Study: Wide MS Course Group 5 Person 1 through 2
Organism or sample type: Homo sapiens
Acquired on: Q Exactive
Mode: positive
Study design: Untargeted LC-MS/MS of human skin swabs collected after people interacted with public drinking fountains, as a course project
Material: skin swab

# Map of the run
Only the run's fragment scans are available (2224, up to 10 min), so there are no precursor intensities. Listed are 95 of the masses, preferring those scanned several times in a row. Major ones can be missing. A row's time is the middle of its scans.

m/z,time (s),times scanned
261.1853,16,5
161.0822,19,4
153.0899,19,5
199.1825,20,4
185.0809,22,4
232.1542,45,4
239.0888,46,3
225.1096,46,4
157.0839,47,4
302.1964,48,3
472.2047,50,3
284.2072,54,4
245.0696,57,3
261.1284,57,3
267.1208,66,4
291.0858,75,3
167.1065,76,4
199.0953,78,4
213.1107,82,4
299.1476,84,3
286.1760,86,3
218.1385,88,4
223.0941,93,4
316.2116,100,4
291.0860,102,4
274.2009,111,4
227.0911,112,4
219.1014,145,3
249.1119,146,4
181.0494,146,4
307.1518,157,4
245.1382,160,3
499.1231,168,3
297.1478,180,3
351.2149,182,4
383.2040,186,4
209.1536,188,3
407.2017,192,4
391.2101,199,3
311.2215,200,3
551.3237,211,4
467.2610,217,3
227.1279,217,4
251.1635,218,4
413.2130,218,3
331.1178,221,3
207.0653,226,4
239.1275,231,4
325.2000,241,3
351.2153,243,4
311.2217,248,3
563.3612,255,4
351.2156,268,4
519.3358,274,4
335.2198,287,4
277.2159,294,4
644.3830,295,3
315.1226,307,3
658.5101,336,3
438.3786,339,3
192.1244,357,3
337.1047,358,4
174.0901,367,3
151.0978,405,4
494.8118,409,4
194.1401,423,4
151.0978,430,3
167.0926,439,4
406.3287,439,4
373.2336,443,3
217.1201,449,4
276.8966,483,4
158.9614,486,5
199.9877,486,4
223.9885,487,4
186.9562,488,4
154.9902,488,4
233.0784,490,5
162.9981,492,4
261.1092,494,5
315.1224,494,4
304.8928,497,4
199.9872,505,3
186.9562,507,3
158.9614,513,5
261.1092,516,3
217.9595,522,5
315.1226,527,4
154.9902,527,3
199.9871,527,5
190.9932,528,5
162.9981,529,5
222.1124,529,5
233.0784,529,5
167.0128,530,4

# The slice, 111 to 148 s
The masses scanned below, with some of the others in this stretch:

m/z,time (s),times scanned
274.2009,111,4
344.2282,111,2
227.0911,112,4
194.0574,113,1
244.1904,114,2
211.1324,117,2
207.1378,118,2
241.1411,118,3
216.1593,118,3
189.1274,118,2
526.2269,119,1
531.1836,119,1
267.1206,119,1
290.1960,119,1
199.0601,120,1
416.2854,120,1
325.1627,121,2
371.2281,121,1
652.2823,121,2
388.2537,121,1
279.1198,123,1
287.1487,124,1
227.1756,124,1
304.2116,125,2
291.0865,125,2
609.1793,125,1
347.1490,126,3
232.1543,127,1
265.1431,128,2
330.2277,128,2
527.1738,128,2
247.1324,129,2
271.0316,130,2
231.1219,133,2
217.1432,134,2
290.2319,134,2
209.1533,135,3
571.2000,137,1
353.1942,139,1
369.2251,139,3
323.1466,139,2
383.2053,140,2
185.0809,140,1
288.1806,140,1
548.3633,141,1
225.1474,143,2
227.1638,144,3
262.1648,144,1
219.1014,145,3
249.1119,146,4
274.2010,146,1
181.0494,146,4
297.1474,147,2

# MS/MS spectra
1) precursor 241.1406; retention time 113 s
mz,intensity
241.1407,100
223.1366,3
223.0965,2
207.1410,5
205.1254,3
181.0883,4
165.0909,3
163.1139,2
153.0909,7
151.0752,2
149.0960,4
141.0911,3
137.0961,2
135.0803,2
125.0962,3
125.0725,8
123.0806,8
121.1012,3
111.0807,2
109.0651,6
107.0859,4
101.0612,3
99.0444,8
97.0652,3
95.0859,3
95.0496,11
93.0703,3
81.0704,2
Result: No annotation.

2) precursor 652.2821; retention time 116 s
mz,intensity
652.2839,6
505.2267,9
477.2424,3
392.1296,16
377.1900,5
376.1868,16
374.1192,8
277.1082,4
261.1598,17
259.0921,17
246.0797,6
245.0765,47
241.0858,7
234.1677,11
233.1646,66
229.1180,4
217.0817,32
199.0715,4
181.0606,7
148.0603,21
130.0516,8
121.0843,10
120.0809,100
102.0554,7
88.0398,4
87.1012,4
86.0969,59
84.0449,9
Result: Likely formula C29H41N5O12 ([M+H]+, ion C29H42N5O12+). Likely class: Polypeptides.
Fragment ions: m/z 84.0449 C4H6NO+; m/z 86.0969 C5H12N+; m/z 102.0554 C4H8NO2+; m/z 120.0809 C8H10N+; m/z 148.0603 C5H10NO4+; m/z 181.0606 C8H9N2O3+; m/z 217.0817 C8H13N2O5+; m/z 229.1180 C10H17N2O4+; m/z 233.1646 C14H21N2O+; m/z 241.0858 C15H13O3+; m/z 245.0765 C9H13N2O6+; m/z 259.0921 C10H15N2O6+; m/z 261.1598 C15H21N2O2+; m/z 374.1192 C14H20N3O9+; m/z 376.1868 C19H26N3O5+; m/z 392.1296 C14H22N3O10+; m/z 652.2839 C29H42N5O12+ precursor
Chance of each structure for C29H41N5O12 [M+H]+: CCC(C)C(NC(=O)C(N)Cc1ccccc1)C(=O)NC(CC(=O)O)C(=O)NC(CCC(=O)O)C(=O)NC(CCC(=O)O)C(=O)O (in silico), p=15%; CC(C)CC(NC(=O)C(N)Cc1ccccc1)C(=O)NC(CC(=O)O)C(=O)NC(CCC(=O)O)C(=O)NC(CCC(=O)O)C(=O)O (in silico), p=6%; other, p=79%

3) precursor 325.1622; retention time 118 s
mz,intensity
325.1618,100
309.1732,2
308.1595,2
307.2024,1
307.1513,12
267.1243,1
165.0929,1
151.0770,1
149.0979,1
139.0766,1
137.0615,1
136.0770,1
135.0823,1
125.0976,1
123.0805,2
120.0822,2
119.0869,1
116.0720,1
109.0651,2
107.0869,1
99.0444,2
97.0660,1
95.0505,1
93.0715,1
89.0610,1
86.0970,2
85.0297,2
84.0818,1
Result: Losses from the precursor: H2O to 307.1513. Fragments with one fitting formula: 109.0651 C7H9O+, 99.0444 C5H7O2+, 86.0970 C5H12N+. Commonly read as 86.0970 (leucine or isoleucine immonium), though other structures fit.

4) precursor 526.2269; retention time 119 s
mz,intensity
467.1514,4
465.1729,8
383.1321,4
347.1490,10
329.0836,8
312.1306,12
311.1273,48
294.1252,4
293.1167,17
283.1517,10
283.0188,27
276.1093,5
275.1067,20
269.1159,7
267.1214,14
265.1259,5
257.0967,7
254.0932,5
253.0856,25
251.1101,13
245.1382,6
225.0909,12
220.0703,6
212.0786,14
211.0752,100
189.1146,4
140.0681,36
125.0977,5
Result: Likely formula C25H32O11 ([M+NH4]+, ion C25H36NO11+).

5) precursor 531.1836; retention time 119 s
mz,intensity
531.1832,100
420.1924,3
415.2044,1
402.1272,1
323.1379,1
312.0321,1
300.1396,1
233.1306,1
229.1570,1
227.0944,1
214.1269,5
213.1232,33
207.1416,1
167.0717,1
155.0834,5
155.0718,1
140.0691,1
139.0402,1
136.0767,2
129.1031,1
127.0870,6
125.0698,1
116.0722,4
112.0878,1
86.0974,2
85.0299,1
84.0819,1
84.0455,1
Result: Comes out with scan 4, and the two masses fit one molecule, C25H32O11, as [M+NH4]+ there and [M+Na]+ here. So this ion is probably C25H32NaO11+.

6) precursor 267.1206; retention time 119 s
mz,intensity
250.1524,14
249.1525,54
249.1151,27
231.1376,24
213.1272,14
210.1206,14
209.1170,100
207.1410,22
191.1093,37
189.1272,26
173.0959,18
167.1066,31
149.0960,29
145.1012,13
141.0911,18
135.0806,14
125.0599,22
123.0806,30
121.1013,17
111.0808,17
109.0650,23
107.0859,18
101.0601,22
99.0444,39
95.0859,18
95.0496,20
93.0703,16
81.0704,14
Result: Fragments with one fitting formula: 141.0911 C8H13O2+, 125.0599 C7H9O2+, 111.0808 C7H11O+, 109.0650 C7H9O+, 107.0859 C8H11+, 101.0601 C5H9O2+, 99.0444 C5H7O2+, 95.0859 C7H11+, 95.0496 C6H7O+, 93.0703 C7H9+, 81.0704 C6H9+.

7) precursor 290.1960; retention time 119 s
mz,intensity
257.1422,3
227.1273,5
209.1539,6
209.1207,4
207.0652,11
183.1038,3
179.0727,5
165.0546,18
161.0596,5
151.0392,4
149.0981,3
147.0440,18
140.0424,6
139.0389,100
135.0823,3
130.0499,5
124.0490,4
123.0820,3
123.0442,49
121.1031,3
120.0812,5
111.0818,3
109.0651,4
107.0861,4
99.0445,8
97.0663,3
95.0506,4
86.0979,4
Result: Best ion formula, uncertain: C14H28NO5+. This ion alone may not settle the call.
Fragment ions: m/z 99.0445 C5H7O2+; m/z 107.0861 C8H11+; m/z 109.0651 C7H9O+; m/z 120.0812 C8H10N+; m/z 123.0442 C7H7O2+; m/z 130.0499 C5H8NO3+; m/z 139.0389 C7H7O3+; m/z 147.0440 C9H7O2+; m/z 151.0392 C8H7O3+; m/z 209.1539 C13H21O2+; m/z 227.1273 C12H19O4+

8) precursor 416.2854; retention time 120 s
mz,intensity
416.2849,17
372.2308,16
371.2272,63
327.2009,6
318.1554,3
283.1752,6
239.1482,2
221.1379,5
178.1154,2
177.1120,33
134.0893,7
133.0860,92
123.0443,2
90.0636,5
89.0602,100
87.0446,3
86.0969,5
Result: Likely formula C18H38O9 ([M+NH4]+, ion C18H42NO9+). Likely class: Organooxygen compounds.
Fragment ions: m/z 89.0602 C4H9O2+; m/z 133.0860 C6H13O3+; m/z 177.1120 C8H17O4+; m/z 221.1379 C10H21O5+; m/z 283.1752 C12H27O7+; m/z 327.2009 C14H31O8+ loss of C4H11NO; m/z 371.2272 C16H35O9+ loss of C2H7N; m/z 416.2849 C18H42NO9+ precursor
Chance of each structure for C18H38O9 [M+NH4]+: 3,6,9,12,15,18,21,24-octaoxahexacosan-1-ol, CCOCCOCCOCCOCCOCCOCCOCCOCCO, p=41%; other, p=59%

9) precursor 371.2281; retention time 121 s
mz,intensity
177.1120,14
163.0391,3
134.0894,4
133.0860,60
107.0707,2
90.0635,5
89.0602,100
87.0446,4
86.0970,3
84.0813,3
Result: [M+H]+ of C16H34O9: Octaethylene glycol, OCCOCCOCCOCCOCCOCCOCCOCCO. Likely class: Organooxygen compounds.
Fragment ions: m/z 87.0446 C4H7O2+; m/z 89.0602 C4H9O2+ (piece *CCOCCO); m/z 133.0860 C6H13O3+ (piece *CCOCCOCCO); m/z 177.1120 C8H17O4+ (piece *CCOCCOCCOCCO)
Chance of each structure for C16H34O9 [M+H]+: Octaethylene glycol, OCCOCCOCCOCCOCCOCCOCCOCCO, p=91%; other, p=9%

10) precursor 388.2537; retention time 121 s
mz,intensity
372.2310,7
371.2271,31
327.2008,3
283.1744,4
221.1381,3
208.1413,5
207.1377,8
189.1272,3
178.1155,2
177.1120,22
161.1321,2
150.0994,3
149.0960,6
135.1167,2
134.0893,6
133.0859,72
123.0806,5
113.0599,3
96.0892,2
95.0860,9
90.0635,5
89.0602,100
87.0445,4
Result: Comes out with scan 9, and together they fit one molecule, C16H34O9, as [M+H]+ there and [M+NH4]+ here. Likely Octaethylene glycol, OCCOCCOCCOCCOCCOCCOCCOCCO (C16H34O9, [M+NH4]+).
Fragment ions: m/z 89.0602 C4H9O2+ (piece *CCOCCO); m/z 95.0860 C7H11+; m/z 133.0859 C6H13O3+ (piece *CCOCCOCCO); m/z 149.0960 C10H13O+; m/z 177.1120 C8H17O4+ (piece *CCOCCOCCOCCO); m/z 207.1377 C13H19O2+; m/z 371.2271 C16H35O9+ loss of NH3
Chance of each structure for C16H34O9 [M+NH4]+: Octaethylene glycol, OCCOCCOCCOCCOCCOCCOCCOCCO, p=88%; other, p=12%

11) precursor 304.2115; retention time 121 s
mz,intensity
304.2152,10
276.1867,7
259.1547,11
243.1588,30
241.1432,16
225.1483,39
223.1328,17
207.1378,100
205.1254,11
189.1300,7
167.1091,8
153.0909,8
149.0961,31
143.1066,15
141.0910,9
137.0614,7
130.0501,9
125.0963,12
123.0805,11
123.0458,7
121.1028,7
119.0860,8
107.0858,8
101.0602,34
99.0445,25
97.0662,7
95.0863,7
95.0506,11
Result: Losses from the precursor: C2H7N to 259.1547. Ranked ion formulas (unconfirmed): C15H30NO5+, score 0.80. Assuming C15H30NO5+: fragments: 259.1547 C13H23O5+, 243.1588 C13H23O4+, 241.1432 C13H21O4+, 225.1483 C13H21O3+, 223.1328 C13H19O3+, 207.1378 C13H19O2+, 153.0909 C9H13O2+, 149.0961 C10H13O+, 143.1066 C8H15O2+, 141.0910 C8H13O2+, 130.0501 C5H8NO3+, 119.0860 C9H11+, 107.0858 C8H11+, 101.0602 C5H9O2+, 99.0445 C5H7O2+, 95.0863 C7H11+.

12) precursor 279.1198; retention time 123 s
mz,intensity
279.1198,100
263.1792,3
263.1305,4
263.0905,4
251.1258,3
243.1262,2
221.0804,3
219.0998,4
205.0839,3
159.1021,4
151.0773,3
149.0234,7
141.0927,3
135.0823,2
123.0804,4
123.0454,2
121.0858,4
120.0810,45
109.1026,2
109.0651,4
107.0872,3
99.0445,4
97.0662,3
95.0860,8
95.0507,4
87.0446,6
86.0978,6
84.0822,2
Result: Fragments with one fitting formula: 159.1021 C8H15O3+, 120.0810 C8H10N+, 109.0651 C7H9O+, 99.0445 C5H7O2+, 95.0860 C7H11+, 87.0446 C4H7O2+. Commonly read as 120.0810 (phenylalanine immonium), though other structures fit.

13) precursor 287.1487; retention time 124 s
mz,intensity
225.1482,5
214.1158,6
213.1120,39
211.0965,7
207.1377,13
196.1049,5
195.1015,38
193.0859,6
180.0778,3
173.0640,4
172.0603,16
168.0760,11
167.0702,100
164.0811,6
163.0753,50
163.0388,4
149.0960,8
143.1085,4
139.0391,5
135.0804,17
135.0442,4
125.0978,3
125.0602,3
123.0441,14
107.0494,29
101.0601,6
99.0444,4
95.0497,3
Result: Likely formula C14H22O6 ([M+H]+, ion C14H23O6+).
Fragment ions: m/z 99.0444 C5H7O2+; m/z 101.0601 C5H9O2+; m/z 107.0494 C7H7O+; m/z 123.0441 C7H7O2+; m/z 135.0442 C8H7O2+; m/z 139.0391 C7H7O3+; m/z 149.0960 C10H13O+; m/z 167.0702 C9H11O3+; m/z 193.0859 C11H13O3+; m/z 195.1015 C11H15O3+ loss of C3H8O3; m/z 207.1377 C13H19O2+ loss of CH4O4; m/z 211.0965 C11H15O4+ loss of C3H8O2; m/z 213.1120 C11H17O4+ loss of C3H6O2; m/z 225.1482 C13H21O3+ loss of CH2O3
Chance of each structure for C14H22O6 [M+H]+: COc1cc(CCCO)cc(OC)c1OC(CO)CO, p=14%; other, p=86%

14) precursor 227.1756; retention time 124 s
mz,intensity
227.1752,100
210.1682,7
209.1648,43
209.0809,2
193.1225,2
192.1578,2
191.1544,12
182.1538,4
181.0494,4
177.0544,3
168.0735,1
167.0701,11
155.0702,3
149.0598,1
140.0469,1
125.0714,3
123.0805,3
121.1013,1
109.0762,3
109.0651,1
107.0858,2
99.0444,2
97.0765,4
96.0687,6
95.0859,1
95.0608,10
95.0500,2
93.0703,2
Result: Best ion formula, uncertain: C12H23N2O2+.
Fragment ions: m/z 93.0703 C7H9+; m/z 95.0608 C5H7N2+; m/z 97.0765 C5H9N2+; m/z 99.0444 C5H7O2+; m/z 109.0762 C6H9N2+; m/z 125.0714 C6H9N2O+; m/z 182.1538 C11H20NO+ loss of CH3NO; m/z 191.1544 C12H19N2+ loss of 2 H2O; m/z 209.1648 C12H21N2O+ loss of H2O; m/z 227.1752 C12H23N2O2+ precursor

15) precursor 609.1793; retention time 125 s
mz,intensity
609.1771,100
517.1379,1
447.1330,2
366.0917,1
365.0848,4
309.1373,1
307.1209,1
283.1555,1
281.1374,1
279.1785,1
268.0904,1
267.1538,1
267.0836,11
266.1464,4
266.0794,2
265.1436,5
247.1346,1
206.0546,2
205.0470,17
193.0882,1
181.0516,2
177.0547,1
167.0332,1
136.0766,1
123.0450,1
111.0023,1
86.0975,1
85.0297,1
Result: Likely formula C26H34O15 ([M+Na]+, ion C26H34NaO15+).
Fragment ions: m/z 123.0450 C7H7O2+; m/z 205.0470 C9H10NaO4+; m/z 206.0546 C9H11NaO4+•; m/z 265.1436 C15H21O4+; m/z 266.0794 C13H14O6+•; m/z 267.0836 C11H16NaO6+; m/z 283.1555 C15H23O5+; m/z 365.0848 C15H18NaO9+; m/z 609.1771 C26H34NaO15+ precursor
Chance of each structure for C26H34O15 [M+Na]+: COc1cc(C(=O)OCC2OC(OC(CO)C(O)c3cc(OC)c(O)c(OC)c3)C(O)C(O)C2O)cc(OC)c1O, p=31%; COc1cc(C(=O)OCC2OC(Oc3c(OC)cc(C(O)C(O)CO)cc3OC)C(O)C(O)C2O)cc(OC)c1O (in silico), p=11%; other, p=58%

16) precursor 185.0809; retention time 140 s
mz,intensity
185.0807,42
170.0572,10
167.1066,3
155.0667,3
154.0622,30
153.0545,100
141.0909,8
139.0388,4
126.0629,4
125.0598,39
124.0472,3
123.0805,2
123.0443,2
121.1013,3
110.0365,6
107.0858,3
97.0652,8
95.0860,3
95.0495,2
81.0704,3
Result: Level 2: 3,4,5-Trimethoxyphenol | C9H12O4 | [M+H]+ | COc1cc(O)cc(OC)c1OC.
Fragment ions: m/z 123.0443 C7H7O2+ loss of C2H6O2; m/z 125.0598 C7H9O2+ loss of C2H4O2; m/z 139.0388 C7H7O3+ loss of C2H6O; m/z 153.0545 C8H9O3+ loss of CH4O; m/z 154.0622 C8H10O3+•; m/z 185.0807 C9H13O4+ precursor

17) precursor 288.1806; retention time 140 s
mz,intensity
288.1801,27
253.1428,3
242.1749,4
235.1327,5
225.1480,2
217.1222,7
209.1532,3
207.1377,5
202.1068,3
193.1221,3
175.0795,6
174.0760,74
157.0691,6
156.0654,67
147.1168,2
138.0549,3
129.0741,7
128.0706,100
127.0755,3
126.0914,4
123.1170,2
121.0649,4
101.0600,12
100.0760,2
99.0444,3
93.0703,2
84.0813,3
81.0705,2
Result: Likely formula C14H25NO5 ([M+H]+, ion C14H26NO5+). Likely class: Carboxylic acids and derivatives.
Fragment ions: m/z 101.0600 C5H9O2+; m/z 126.0914 C7H12NO+; m/z 128.0706 C6H10NO2+; m/z 156.0654 C7H10NO3+; m/z 174.0760 C7H12NO4+; m/z 207.1377 C13H19O2+; m/z 217.1222 C14H17O2+; m/z 235.1327 C14H19O3+ loss of 2 H2O + NH3; m/z 288.1801 C14H26NO5+ precursor

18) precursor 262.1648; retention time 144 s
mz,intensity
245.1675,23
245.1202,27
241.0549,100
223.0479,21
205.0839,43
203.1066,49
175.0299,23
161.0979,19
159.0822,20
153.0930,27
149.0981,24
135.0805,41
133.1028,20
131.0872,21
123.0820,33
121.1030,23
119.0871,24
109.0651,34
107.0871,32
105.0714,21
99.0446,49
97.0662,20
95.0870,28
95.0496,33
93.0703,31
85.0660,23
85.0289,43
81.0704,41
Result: Best ion formula, uncertain: C12H24NO5+. Some main peaks are unassigned, so the spectrum may be mixed.

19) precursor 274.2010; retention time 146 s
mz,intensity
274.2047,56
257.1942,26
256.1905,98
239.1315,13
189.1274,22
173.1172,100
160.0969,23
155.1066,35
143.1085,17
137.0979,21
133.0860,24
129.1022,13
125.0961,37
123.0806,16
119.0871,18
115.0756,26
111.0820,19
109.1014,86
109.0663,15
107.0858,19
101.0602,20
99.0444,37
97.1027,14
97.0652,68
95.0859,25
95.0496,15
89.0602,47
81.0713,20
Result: The ion is C14H28NO4+.
Fragment ions: m/z 95.0496 C6H7O+; m/z 95.0859 C7H11+; m/z 97.0652 C6H9O+; m/z 99.0444 C5H7O2+; m/z 101.0602 C5H9O2+; m/z 107.0858 C8H11+; m/z 109.1014 C8H13+; m/z 115.0756 C6H11O2+; m/z 155.1066 C9H15O2+; m/z 160.0969 C7H14NO3+; m/z 173.1172 C9H17O3+; m/z 189.1274 C13H17O+; m/z 256.1905 C14H26NO3+ loss of H2O; m/z 274.2047 C14H28NO4+ precursor

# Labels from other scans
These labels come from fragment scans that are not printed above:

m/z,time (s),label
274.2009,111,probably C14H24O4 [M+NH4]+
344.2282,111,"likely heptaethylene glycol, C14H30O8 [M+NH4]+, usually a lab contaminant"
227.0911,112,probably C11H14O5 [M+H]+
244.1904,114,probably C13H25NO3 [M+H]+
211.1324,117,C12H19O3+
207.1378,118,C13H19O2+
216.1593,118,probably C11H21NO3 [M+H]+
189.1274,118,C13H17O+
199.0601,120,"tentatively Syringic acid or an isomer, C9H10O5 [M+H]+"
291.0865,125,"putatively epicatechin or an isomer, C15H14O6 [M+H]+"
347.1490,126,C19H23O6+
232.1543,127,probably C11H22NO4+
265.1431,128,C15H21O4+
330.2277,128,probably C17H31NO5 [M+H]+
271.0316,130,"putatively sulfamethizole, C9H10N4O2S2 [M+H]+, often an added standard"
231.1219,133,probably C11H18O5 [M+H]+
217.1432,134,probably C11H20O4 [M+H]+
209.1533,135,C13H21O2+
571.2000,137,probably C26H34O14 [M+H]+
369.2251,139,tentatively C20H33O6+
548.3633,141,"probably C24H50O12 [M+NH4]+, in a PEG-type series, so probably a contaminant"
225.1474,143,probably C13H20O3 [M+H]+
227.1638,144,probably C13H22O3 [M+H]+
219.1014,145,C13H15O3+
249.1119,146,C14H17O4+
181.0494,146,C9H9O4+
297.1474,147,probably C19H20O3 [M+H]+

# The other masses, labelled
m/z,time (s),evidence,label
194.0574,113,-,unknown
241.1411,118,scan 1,unknown
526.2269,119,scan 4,probably C25H32O11 [M+NH4]+
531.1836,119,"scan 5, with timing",probably [M+Na]+ of the molecule that gives 526.2269 (C25H32O11)
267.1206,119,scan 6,unknown
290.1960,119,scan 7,tentatively C14H28NO5+
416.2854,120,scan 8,"probably C18H38O9 [M+NH4]+, in a PEG-type series, so probably a contaminant"
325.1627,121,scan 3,unknown
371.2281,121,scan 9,"Octaethylene glycol, C16H34O9 [M+H]+, usually a lab contaminant"
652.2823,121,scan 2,probably C29H41N5O12 [M+H]+
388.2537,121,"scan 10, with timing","probably [M+NH4]+ of the molecule that gives 371.2281 (Octaethylene glycol), usually a lab contaminant"
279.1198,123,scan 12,unknown
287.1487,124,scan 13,probably C14H22O6 [M+H]+
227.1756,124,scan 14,tentatively C12H23N2O2+
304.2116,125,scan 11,unknown
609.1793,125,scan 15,probably C26H34O15 [M+Na]+
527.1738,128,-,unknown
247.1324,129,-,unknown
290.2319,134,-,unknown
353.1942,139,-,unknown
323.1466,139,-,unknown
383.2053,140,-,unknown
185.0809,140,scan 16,"putatively 3,4,5-Trimethoxyphenol, C9H12O4 [M+H]+"
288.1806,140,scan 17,probably C14H25NO5 [M+H]+
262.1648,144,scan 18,tentatively C12H24NO5+ (the spectrum may be mixed)
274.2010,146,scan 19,C14H28NO4+

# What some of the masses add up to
- At 119 s, 2 masses probably come from one molecule, C25H32O11: 526.2269 [M+NH4]+ and 531.1836 [M+Na]+.
- At 121 s, 2 masses probably come from one molecule, Octaethylene glycol (C16H34O9), usually a lab contaminant: 371.2281 [M+H]+ and 388.2537 [M+NH4]+.